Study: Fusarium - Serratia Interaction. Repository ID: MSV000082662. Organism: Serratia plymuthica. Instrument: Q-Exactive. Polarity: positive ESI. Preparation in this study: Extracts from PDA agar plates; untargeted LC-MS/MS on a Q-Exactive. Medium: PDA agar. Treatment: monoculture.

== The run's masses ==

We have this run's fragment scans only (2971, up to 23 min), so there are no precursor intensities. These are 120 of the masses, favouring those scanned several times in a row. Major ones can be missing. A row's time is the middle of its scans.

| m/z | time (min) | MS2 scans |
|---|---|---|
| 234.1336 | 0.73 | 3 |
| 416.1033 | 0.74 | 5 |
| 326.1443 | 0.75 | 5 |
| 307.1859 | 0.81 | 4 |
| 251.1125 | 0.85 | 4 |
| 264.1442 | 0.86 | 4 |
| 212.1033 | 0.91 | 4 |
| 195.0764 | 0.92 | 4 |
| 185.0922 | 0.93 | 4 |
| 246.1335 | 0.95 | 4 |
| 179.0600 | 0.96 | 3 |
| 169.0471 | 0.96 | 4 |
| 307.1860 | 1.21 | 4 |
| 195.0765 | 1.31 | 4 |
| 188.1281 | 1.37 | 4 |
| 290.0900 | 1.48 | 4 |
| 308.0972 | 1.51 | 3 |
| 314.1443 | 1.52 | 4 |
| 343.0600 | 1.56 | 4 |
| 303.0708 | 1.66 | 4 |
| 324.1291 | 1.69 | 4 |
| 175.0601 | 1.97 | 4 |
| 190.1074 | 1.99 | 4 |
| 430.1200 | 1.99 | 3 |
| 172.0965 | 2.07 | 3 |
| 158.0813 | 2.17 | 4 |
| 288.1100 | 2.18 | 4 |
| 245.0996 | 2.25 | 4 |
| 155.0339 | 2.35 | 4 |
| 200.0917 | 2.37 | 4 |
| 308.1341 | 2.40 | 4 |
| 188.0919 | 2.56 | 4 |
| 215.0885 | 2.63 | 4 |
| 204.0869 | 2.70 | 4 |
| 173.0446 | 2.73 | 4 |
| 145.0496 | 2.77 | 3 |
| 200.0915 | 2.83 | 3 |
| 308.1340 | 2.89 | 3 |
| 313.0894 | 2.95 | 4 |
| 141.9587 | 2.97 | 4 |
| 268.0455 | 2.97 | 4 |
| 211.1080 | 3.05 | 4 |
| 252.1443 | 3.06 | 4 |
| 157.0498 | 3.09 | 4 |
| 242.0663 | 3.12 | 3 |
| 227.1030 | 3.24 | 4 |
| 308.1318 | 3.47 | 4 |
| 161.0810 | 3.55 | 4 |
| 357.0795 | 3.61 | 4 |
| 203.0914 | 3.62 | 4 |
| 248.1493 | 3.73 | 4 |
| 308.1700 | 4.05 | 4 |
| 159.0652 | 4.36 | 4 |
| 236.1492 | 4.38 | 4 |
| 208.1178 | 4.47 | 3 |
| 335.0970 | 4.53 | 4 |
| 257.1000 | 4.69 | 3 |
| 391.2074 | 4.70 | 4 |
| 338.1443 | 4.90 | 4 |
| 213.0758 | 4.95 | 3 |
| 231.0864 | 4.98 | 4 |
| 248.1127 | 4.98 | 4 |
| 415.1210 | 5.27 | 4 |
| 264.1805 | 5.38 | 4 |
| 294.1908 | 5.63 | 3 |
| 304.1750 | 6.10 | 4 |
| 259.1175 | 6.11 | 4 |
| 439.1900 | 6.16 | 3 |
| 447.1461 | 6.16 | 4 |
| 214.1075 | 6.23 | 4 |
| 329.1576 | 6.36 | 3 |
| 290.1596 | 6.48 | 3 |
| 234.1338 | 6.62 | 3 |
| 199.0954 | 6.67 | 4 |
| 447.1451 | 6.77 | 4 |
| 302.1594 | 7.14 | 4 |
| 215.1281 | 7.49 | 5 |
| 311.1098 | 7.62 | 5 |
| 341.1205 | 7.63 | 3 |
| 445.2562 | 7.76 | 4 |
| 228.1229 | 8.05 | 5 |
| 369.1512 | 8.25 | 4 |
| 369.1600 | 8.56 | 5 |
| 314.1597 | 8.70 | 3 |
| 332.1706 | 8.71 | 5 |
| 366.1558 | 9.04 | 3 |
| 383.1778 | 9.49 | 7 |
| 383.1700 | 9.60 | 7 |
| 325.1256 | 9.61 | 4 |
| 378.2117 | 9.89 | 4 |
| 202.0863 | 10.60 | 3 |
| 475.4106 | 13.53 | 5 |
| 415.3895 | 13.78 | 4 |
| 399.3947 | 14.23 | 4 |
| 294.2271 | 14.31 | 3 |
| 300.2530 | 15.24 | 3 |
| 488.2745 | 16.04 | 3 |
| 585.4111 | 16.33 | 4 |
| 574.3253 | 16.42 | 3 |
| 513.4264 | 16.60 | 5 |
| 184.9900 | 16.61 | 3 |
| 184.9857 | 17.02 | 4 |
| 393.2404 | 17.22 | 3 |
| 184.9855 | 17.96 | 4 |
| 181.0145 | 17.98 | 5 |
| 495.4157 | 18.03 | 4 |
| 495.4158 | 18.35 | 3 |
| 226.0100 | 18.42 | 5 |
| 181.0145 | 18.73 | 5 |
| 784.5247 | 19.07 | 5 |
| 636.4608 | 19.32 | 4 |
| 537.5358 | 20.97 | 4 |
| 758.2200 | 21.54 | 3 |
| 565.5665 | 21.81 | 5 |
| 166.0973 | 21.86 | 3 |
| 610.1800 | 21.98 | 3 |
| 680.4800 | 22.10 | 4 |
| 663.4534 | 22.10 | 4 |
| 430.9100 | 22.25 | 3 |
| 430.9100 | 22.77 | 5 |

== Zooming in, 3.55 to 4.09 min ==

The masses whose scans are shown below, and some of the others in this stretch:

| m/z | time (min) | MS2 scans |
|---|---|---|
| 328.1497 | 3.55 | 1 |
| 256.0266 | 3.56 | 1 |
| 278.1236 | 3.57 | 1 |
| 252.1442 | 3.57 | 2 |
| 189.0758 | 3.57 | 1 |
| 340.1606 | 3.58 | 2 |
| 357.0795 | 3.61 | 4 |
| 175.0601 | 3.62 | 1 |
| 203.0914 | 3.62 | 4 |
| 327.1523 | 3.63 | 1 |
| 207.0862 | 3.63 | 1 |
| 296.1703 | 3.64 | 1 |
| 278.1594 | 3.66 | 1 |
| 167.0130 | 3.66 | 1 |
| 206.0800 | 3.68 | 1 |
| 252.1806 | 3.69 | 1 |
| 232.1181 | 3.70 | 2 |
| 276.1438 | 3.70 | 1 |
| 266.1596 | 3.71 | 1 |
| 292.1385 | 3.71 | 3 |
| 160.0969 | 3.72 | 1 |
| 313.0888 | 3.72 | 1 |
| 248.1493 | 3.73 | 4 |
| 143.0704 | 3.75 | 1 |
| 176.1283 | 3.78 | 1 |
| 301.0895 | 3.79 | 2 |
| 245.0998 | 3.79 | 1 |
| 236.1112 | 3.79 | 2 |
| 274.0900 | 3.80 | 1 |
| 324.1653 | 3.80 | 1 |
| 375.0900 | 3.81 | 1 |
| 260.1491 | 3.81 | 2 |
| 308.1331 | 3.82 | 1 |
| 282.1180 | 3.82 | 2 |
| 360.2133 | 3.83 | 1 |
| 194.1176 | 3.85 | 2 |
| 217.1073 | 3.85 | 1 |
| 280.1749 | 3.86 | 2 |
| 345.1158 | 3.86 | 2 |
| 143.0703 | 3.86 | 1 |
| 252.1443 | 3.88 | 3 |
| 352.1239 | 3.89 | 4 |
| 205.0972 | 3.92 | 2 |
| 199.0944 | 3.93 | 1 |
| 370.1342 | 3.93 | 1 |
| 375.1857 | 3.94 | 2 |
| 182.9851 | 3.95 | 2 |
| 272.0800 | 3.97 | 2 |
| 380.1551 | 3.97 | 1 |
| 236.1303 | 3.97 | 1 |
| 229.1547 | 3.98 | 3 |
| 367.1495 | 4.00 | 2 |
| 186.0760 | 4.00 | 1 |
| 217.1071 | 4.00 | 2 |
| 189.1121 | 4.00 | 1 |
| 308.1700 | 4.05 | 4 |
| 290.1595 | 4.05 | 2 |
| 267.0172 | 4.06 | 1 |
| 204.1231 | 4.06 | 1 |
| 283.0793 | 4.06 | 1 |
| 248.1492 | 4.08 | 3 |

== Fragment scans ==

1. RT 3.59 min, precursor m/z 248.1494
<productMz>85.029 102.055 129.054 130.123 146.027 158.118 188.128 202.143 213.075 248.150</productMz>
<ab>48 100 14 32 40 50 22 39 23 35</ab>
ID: C11H22NO5+; most likely C11H21NO5 as [M+H]+. No structure assigned.

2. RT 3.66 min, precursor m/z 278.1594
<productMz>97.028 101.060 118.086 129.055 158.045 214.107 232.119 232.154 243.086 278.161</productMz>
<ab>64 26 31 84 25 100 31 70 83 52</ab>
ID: Ion formula C12H24NO6+; adduct and structure open. This ion alone may not settle the call.

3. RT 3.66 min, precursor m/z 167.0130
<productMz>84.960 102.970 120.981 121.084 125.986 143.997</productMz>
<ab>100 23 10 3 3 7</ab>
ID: Likely inorganic or metal-containing ion.

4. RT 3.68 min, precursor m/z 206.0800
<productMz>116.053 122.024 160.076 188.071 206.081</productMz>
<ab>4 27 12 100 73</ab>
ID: C11H12NO3+; most likely C11H11NO3 as [M+H]+. No structure assigned.
Structure candidates for C11H11NO3 [M+H]+, most likely first:
C#CCCC(=O)Nc1c(O)cccc1O (in silico) 0.14
3-[(4-hydroxyanilino)methylidene]oxolan-2-one, O=C1OCCC1=CNc1ccc(O)cc1 0.05
not listed 0.81

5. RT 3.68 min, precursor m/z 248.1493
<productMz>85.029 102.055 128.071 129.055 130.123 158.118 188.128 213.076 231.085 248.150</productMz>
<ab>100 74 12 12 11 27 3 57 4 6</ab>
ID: C11H22NO5+; most likely C11H21NO5 as [M+H]+. No structure assigned.

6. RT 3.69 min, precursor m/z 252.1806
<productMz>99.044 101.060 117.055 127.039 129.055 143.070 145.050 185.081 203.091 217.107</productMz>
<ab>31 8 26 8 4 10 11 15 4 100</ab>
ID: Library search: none. No confident formula.

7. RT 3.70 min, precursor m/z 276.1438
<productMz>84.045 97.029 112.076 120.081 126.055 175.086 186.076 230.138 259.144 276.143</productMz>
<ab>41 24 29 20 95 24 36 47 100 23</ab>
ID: Ion formula probably C12H22NO6+.

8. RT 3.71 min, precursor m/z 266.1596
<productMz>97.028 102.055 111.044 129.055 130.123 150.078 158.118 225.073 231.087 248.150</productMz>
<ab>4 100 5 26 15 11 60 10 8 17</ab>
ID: Ion formula C11H24NO6+; adduct and structure open.

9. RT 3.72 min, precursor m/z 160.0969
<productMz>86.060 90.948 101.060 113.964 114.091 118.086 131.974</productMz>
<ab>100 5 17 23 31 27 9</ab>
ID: Formula C7H13NO3, ion [M+H]+. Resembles C2:0 N-Acyl 5-aminovaleric acid (CC(=O)NCCCCC(=O)O) but not peak for peak; possibly an isomer. Compound class: Lipids and lipid-like molecules > Fatty Acyls.

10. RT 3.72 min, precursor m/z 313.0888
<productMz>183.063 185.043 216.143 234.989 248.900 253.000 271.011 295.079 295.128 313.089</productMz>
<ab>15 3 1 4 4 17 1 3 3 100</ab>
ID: Ion formula probably C12H18NaO8+. This ion alone may not settle the call.

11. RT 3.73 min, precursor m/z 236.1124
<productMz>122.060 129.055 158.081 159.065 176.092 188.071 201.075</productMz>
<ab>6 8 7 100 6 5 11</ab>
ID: [M+NH4]+ of C9H14O6, probably triacetin, CC(=O)OCC(COC(C)=O)OC(C)=O.
Structure candidates for C9H14O6 [M+NH4]+, most likely first:
triacetin, CC(=O)OCC(COC(C)=O)OC(C)=O 0.75
1,1-diacetyloxypropan-2-yl acetate, CC(=O)OC(C)C(OC(C)=O)OC(C)=O 0.04
not listed 0.21

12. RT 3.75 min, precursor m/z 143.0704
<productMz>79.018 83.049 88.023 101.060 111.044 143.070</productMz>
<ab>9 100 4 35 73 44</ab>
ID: Ion formula C7H11O3+; adduct and structure open.

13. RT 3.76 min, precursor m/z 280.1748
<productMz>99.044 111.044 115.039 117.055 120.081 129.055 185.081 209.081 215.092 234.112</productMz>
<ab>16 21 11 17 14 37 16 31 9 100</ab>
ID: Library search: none. No confident formula. By mass alone: 120.081 C8H10N+, 117.055 C5H9O3+.

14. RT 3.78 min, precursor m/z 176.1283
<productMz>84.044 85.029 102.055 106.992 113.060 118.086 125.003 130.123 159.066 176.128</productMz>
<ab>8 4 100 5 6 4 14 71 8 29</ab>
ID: C8H18NO3+; most likely C8H17NO3 as [M+H]+. No structure assigned. Class: Carboxylic acids and derivatives.

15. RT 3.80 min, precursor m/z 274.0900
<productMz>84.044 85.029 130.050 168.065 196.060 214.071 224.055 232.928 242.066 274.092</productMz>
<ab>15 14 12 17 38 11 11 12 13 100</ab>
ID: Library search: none. Candidate ion formulas, none certain: C9H17NNaO7+, score 0.44. By mass alone: 130.050 C5H8NO3+, 85.029 C4H5O2+, 84.044 C4H6NO+. Possible markers: 84.044 (glutamate or glutamine fragment).

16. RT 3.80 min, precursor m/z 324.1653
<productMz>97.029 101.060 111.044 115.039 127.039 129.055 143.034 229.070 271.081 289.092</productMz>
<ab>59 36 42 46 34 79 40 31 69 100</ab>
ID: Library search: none. No confident formula. By mass alone: 115.039 C5H7O3+, 111.044 C6H7O2+, 101.060 C5H9O2+, 97.029 C5H5O2+.

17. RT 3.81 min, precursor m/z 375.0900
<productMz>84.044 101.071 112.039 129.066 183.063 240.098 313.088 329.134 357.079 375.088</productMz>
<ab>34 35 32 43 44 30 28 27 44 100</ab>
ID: Ion formula C13H20NaO11+; adduct and structure open. A better scan would help confirm this.

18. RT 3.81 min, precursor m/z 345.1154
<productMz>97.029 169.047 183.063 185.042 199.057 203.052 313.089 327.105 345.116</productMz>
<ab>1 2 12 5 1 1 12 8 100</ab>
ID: C13H22NaO9+; most likely C13H22O9 as [M+Na]+. No structure assigned.

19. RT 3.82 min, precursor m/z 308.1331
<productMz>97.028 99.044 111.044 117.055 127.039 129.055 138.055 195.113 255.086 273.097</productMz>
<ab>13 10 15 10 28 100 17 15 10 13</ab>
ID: Ion formula C12H22NO8+; adduct and structure open.

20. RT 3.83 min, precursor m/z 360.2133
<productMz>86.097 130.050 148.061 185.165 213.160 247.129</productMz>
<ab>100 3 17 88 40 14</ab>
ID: C16H30N3O6+; most likely C16H29N3O6 as [M+H]+. No structure assigned. Class: Polypeptides.
Structure candidates for C16H29N3O6 [M+H]+, most likely first:
Leu-Val-Glu, CC(C)CC(N)C(=O)NC(C(=O)NC(CCC(=O)O)C(=O)O)C(C)C 0.18
Ile-Val-Glu, CCC(C)C(N)C(=O)NC(C(=O)NC(CCC(=O)O)C(=O)O)C(C)C 0.09
Val-Leu-Glu, CC(C)CC(NC(=O)C(N)C(C)C)C(=O)NC(CCC(=O)O)C(=O)O 0.04
not listed 0.69

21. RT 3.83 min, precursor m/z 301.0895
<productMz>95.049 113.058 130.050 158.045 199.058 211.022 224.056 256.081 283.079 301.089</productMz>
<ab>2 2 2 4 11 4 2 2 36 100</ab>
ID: C11H18NaO8+; most likely C11H18O8 as [M+Na]+. No structure assigned.

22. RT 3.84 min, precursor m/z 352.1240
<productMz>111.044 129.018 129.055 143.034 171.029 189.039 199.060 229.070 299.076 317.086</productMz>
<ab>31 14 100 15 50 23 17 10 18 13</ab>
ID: Ion formula C13H22NO10+; adduct and structure open.

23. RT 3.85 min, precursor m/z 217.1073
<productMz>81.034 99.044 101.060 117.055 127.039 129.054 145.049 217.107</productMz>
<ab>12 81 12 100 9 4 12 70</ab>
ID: Ion formula C10H17O5+; adduct and structure open.

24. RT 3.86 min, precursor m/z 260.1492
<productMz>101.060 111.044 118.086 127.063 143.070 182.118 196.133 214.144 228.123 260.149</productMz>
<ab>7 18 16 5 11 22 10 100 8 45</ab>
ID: C12H22NO5+; most likely C12H21NO5 as [M+H]+. No structure assigned. Class: Carboxylic acids and derivatives.
Structure candidates for C12H21NO5 [M+H]+, most likely first:
2-[(6-methoxy-6-oxohexanoyl)amino]-3-methylbutanoic acid, COC(=O)CCCCC(=O)NC(C(=O)O)C(C)C 0.20
not listed 0.80

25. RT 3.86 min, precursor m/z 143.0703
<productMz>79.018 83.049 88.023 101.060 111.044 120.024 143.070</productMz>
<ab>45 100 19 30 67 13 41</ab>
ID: Ion formula C7H11O3+; adduct and structure open.
Structure candidates for C7H10O3 [M+H]+, most likely first:
4,4-dimethoxycyclopent-2-en-1-one, COC1(OC)C=CC(=O)C1 0.16
3,4-dimethoxycyclopent-2-en-1-one, COC1=CC(=O)CC1OC 0.11
3,5-dimethoxycyclopent-2-en-1-one, COC1=CC(=O)C(OC)C1 0.03
not listed 0.70

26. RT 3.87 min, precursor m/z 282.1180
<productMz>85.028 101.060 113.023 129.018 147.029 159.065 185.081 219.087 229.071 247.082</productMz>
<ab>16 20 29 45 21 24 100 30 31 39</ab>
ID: C10H20NO8+; most likely C10H16O8 as [M+NH4]+. No structure assigned.

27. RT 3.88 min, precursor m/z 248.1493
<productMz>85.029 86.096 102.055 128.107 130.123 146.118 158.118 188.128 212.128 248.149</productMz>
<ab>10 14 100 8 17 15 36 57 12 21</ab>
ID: C11H22NO5+; most likely C11H21NO5 as [M+H]+. No structure assigned. Class: Carboxylic acids and derivatives.

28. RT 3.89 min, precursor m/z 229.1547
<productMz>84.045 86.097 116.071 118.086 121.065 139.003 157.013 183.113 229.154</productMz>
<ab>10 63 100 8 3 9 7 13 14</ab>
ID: C11H21N2O3+; most likely C11H20N2O3 as [M+H]+. No structure assigned. Class: Carboxylic acids and derivatives.
Structure candidates for C11H20N2O3 [M+H]+, most likely first:
H-Ile-Pro-OH, CCC(C)C(N)C(=O)N1CCCC1C(=O)O 0.18
Leucylproline, CC(C)CC(N)C(=O)N1CCCC1C(=O)O 0.14
not listed 0.68

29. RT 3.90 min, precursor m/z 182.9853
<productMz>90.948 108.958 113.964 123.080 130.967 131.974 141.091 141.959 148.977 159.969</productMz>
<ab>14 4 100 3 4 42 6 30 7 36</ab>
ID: Likely inorganic or metal-containing ion.

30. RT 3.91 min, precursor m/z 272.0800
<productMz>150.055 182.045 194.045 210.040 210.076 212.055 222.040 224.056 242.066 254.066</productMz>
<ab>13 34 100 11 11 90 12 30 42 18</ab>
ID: Likely metal adduct ion.

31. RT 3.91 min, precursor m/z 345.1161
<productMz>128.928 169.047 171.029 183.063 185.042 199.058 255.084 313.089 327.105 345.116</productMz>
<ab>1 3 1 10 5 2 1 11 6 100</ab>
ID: C13H22NaO9+; most likely C13H22O9 as [M+Na]+. No structure assigned.

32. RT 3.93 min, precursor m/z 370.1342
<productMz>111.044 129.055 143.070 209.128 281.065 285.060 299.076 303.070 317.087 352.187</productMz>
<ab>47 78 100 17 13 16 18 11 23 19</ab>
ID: C13H24NO11+; most likely C13H20O11 as [M+NH4]+. No structure assigned.

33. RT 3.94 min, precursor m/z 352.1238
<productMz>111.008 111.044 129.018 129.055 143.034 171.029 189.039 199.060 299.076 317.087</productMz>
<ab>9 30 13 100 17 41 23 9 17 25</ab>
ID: Ion formula C13H22NO10+; adduct and structure open.

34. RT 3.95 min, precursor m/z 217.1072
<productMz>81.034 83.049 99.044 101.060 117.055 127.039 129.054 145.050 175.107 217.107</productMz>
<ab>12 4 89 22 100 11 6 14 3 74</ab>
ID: Ion formula C10H17O5+; adduct and structure open.

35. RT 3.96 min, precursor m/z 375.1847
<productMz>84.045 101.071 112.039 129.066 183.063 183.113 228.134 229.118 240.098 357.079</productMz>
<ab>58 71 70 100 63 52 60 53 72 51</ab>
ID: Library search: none. Candidate ion formulas, none certain: C13H28N4NaO7+, score 0.08. By mass alone: 129.066 C5H9N2O2+, 112.039 C5H6NO2+, 101.071 C4H9N2O+, 84.045 C4H6NO+. Possible markers: 84.045 (glutamate or glutamine fragment).

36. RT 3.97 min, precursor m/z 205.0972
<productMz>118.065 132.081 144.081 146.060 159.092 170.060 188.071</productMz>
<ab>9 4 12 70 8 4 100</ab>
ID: [M+H]+ of Tryptophan (C11H12N2O2); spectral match. NC(Cc1c[nH]c2ccccc12)C(=O)O The spectrum does not separate it from O=C(O)CNCc1c[nH]c2ccccc12. Class: Organoheterocyclic compounds / Indoles and derivatives.

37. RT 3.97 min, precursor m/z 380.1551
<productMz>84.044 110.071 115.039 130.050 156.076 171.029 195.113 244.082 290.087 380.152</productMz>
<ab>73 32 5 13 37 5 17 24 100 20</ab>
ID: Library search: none. No confident formula. By mass alone: 156.076 C6H10N3O2+, 130.050 C5H8NO3+, 110.071 C5H8N3+, 84.044 C4H6NO+. Possible markers: 110.071 (histidine immonium), 84.044 (glutamate or glutamine fragment).

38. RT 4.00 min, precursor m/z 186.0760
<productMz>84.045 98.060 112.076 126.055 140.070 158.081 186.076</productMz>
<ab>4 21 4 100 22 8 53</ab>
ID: Level 3: related to the [M+H]+ ion of a known compound, CCNC(CCCC(=O)O)C(=O)O, with -H4 (-4.0313 Da). Likely C8H11NO4, observed as [M+H]+. Most simply four fewer hydrogens (two more double bonds or rings), position undetermined. The scaffold is a hypothesis.

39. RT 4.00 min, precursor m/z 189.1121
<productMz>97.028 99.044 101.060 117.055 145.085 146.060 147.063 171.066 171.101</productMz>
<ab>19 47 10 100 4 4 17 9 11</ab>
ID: C9H17O4+; most likely C9H16O4 as [M+H]+. No structure assigned.

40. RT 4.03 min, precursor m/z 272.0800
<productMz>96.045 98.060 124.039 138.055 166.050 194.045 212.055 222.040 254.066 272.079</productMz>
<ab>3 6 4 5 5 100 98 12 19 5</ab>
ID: Likely metal adduct ion.

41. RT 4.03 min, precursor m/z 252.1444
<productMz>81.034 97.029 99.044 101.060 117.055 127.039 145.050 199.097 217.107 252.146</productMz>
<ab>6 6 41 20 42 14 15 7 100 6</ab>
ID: C10H22NO6+; most likely C10H18O6 as [M+NH4]+. No structure assigned.

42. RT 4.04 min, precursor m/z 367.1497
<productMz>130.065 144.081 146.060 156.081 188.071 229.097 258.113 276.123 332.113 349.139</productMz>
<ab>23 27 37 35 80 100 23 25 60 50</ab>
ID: Level 3: C17H22N2O7 | [M+H]+ | 1-beta-D-Glucopyranosyl-L-tryptophan or isomer | NC(Cc1cn(C2OC(CO)C(O)C(O)C2O)c2ccccc12)C(=O)O. Belongs to Nucleosides, nucleotides, and analogues > Nucleoside and nucleotide analogues.

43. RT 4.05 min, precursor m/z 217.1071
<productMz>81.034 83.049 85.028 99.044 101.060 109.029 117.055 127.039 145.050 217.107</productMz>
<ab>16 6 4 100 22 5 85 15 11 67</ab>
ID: Ion formula C10H17O5+; adduct and structure open.

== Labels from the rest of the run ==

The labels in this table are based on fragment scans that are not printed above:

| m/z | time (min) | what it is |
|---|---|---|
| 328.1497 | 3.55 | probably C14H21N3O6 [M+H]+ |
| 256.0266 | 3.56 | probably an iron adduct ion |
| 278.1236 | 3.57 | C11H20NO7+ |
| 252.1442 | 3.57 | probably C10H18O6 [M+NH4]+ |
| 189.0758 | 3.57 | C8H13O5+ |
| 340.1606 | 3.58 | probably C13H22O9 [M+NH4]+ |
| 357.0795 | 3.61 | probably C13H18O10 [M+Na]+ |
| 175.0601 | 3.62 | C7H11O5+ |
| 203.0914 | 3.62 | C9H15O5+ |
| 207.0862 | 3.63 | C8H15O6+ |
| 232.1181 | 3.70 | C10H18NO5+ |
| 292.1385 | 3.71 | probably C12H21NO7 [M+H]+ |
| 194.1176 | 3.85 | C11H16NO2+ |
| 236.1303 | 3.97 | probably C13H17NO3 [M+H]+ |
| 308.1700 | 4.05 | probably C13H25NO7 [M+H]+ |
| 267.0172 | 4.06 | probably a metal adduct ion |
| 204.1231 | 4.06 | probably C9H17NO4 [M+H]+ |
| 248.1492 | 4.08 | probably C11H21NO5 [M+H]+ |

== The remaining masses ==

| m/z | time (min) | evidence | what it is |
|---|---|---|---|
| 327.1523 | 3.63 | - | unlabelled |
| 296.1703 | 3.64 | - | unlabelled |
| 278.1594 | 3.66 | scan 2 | probably C12H24NO6+ |
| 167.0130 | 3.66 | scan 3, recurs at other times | probably an inorganic or metal-containing ion (perhaps background, or a peak's tail) |
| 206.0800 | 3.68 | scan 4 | probably C11H11NO3 [M+H]+ |
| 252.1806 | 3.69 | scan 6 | unlabelled |
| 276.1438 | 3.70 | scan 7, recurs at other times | tentatively C12H22NO6+ (perhaps background, or a peak's tail) |
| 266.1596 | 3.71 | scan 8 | C11H24NO6+ |
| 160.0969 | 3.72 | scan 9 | tentatively C2:0 N-Acyl 5-aminovaleric acid or an isomer, C7H13NO3 [M+H]+ |
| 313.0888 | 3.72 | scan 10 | tentatively C12H18NaO8+ |
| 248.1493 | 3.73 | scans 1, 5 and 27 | probably C11H21NO5 [M+H]+ |
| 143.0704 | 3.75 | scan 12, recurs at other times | C7H11O3+ (perhaps background, or a peak's tail) |
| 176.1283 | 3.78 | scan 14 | probably C8H17NO3 [M+H]+ |
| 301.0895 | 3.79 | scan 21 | probably C11H18O8 [M+Na]+ |
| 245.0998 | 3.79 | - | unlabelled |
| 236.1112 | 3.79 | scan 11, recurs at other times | likely triacetin, C9H14O6 [M+NH4]+ (perhaps background, or a peak's tail) |
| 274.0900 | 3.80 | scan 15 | unlabelled |
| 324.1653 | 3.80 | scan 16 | unlabelled |
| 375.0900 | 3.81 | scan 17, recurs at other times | probably C13H20NaO11+ (perhaps background, or a peak's tail) |
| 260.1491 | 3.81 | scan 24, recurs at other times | probably C12H21NO5 [M+H]+ (perhaps background, or a peak's tail) |
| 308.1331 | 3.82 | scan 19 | C12H22NO8+ |
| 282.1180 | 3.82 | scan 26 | probably C10H16O8 [M+NH4]+ |
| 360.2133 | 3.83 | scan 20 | probably C16H29N3O6 [M+H]+ |
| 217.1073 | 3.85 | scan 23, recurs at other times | C10H17O5+ (perhaps background, or a peak's tail) |
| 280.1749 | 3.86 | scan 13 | unlabelled |
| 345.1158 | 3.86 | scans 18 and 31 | probably C13H22O9 [M+Na]+ |
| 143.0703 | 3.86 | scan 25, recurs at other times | C7H11O3+ (perhaps background, or a peak's tail) |
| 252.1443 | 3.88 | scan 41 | probably C10H18O6 [M+NH4]+ |
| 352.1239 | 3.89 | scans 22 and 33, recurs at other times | C13H22NO10+ (perhaps background, or a peak's tail) |
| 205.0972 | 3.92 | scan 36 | putatively Tryptophan or an isomer, C11H12N2O2 [M+H]+ |
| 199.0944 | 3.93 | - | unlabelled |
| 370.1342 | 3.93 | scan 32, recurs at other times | probably C13H20O11 [M+NH4]+ (perhaps background, or a peak's tail) |
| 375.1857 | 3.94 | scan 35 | unlabelled |
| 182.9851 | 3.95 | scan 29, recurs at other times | probably an inorganic or metal-containing ion (perhaps background, or a peak's tail) |
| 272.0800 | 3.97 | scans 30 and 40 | probably a metal adduct ion |
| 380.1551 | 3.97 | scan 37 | unlabelled |
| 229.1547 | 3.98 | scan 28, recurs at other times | probably C11H20N2O3 [M+H]+ (perhaps background, or a peak's tail) |
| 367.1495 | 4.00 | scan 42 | tentatively 1-beta-D-Glucopyranosyl-L-tryptophan or an isomer, C17H22N2O7 [M+H]+ |
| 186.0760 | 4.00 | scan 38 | probably C8H11NO4 [M+H]+ |
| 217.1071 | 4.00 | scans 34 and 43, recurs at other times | C10H17O5+ (perhaps background, or a peak's tail) |
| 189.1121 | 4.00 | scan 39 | probably C9H16O4 [M+H]+ |
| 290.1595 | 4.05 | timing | probably [M+H-H2O]+ of the molecule that gives 308.1700 (C13H25NO7) |
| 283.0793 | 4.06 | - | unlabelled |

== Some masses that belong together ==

- At 4.05 min, 2 masses probably come from one molecule, C13H25NO7: 308.1700 [M+H]+ and 290.1595 [M+H-H2O]+.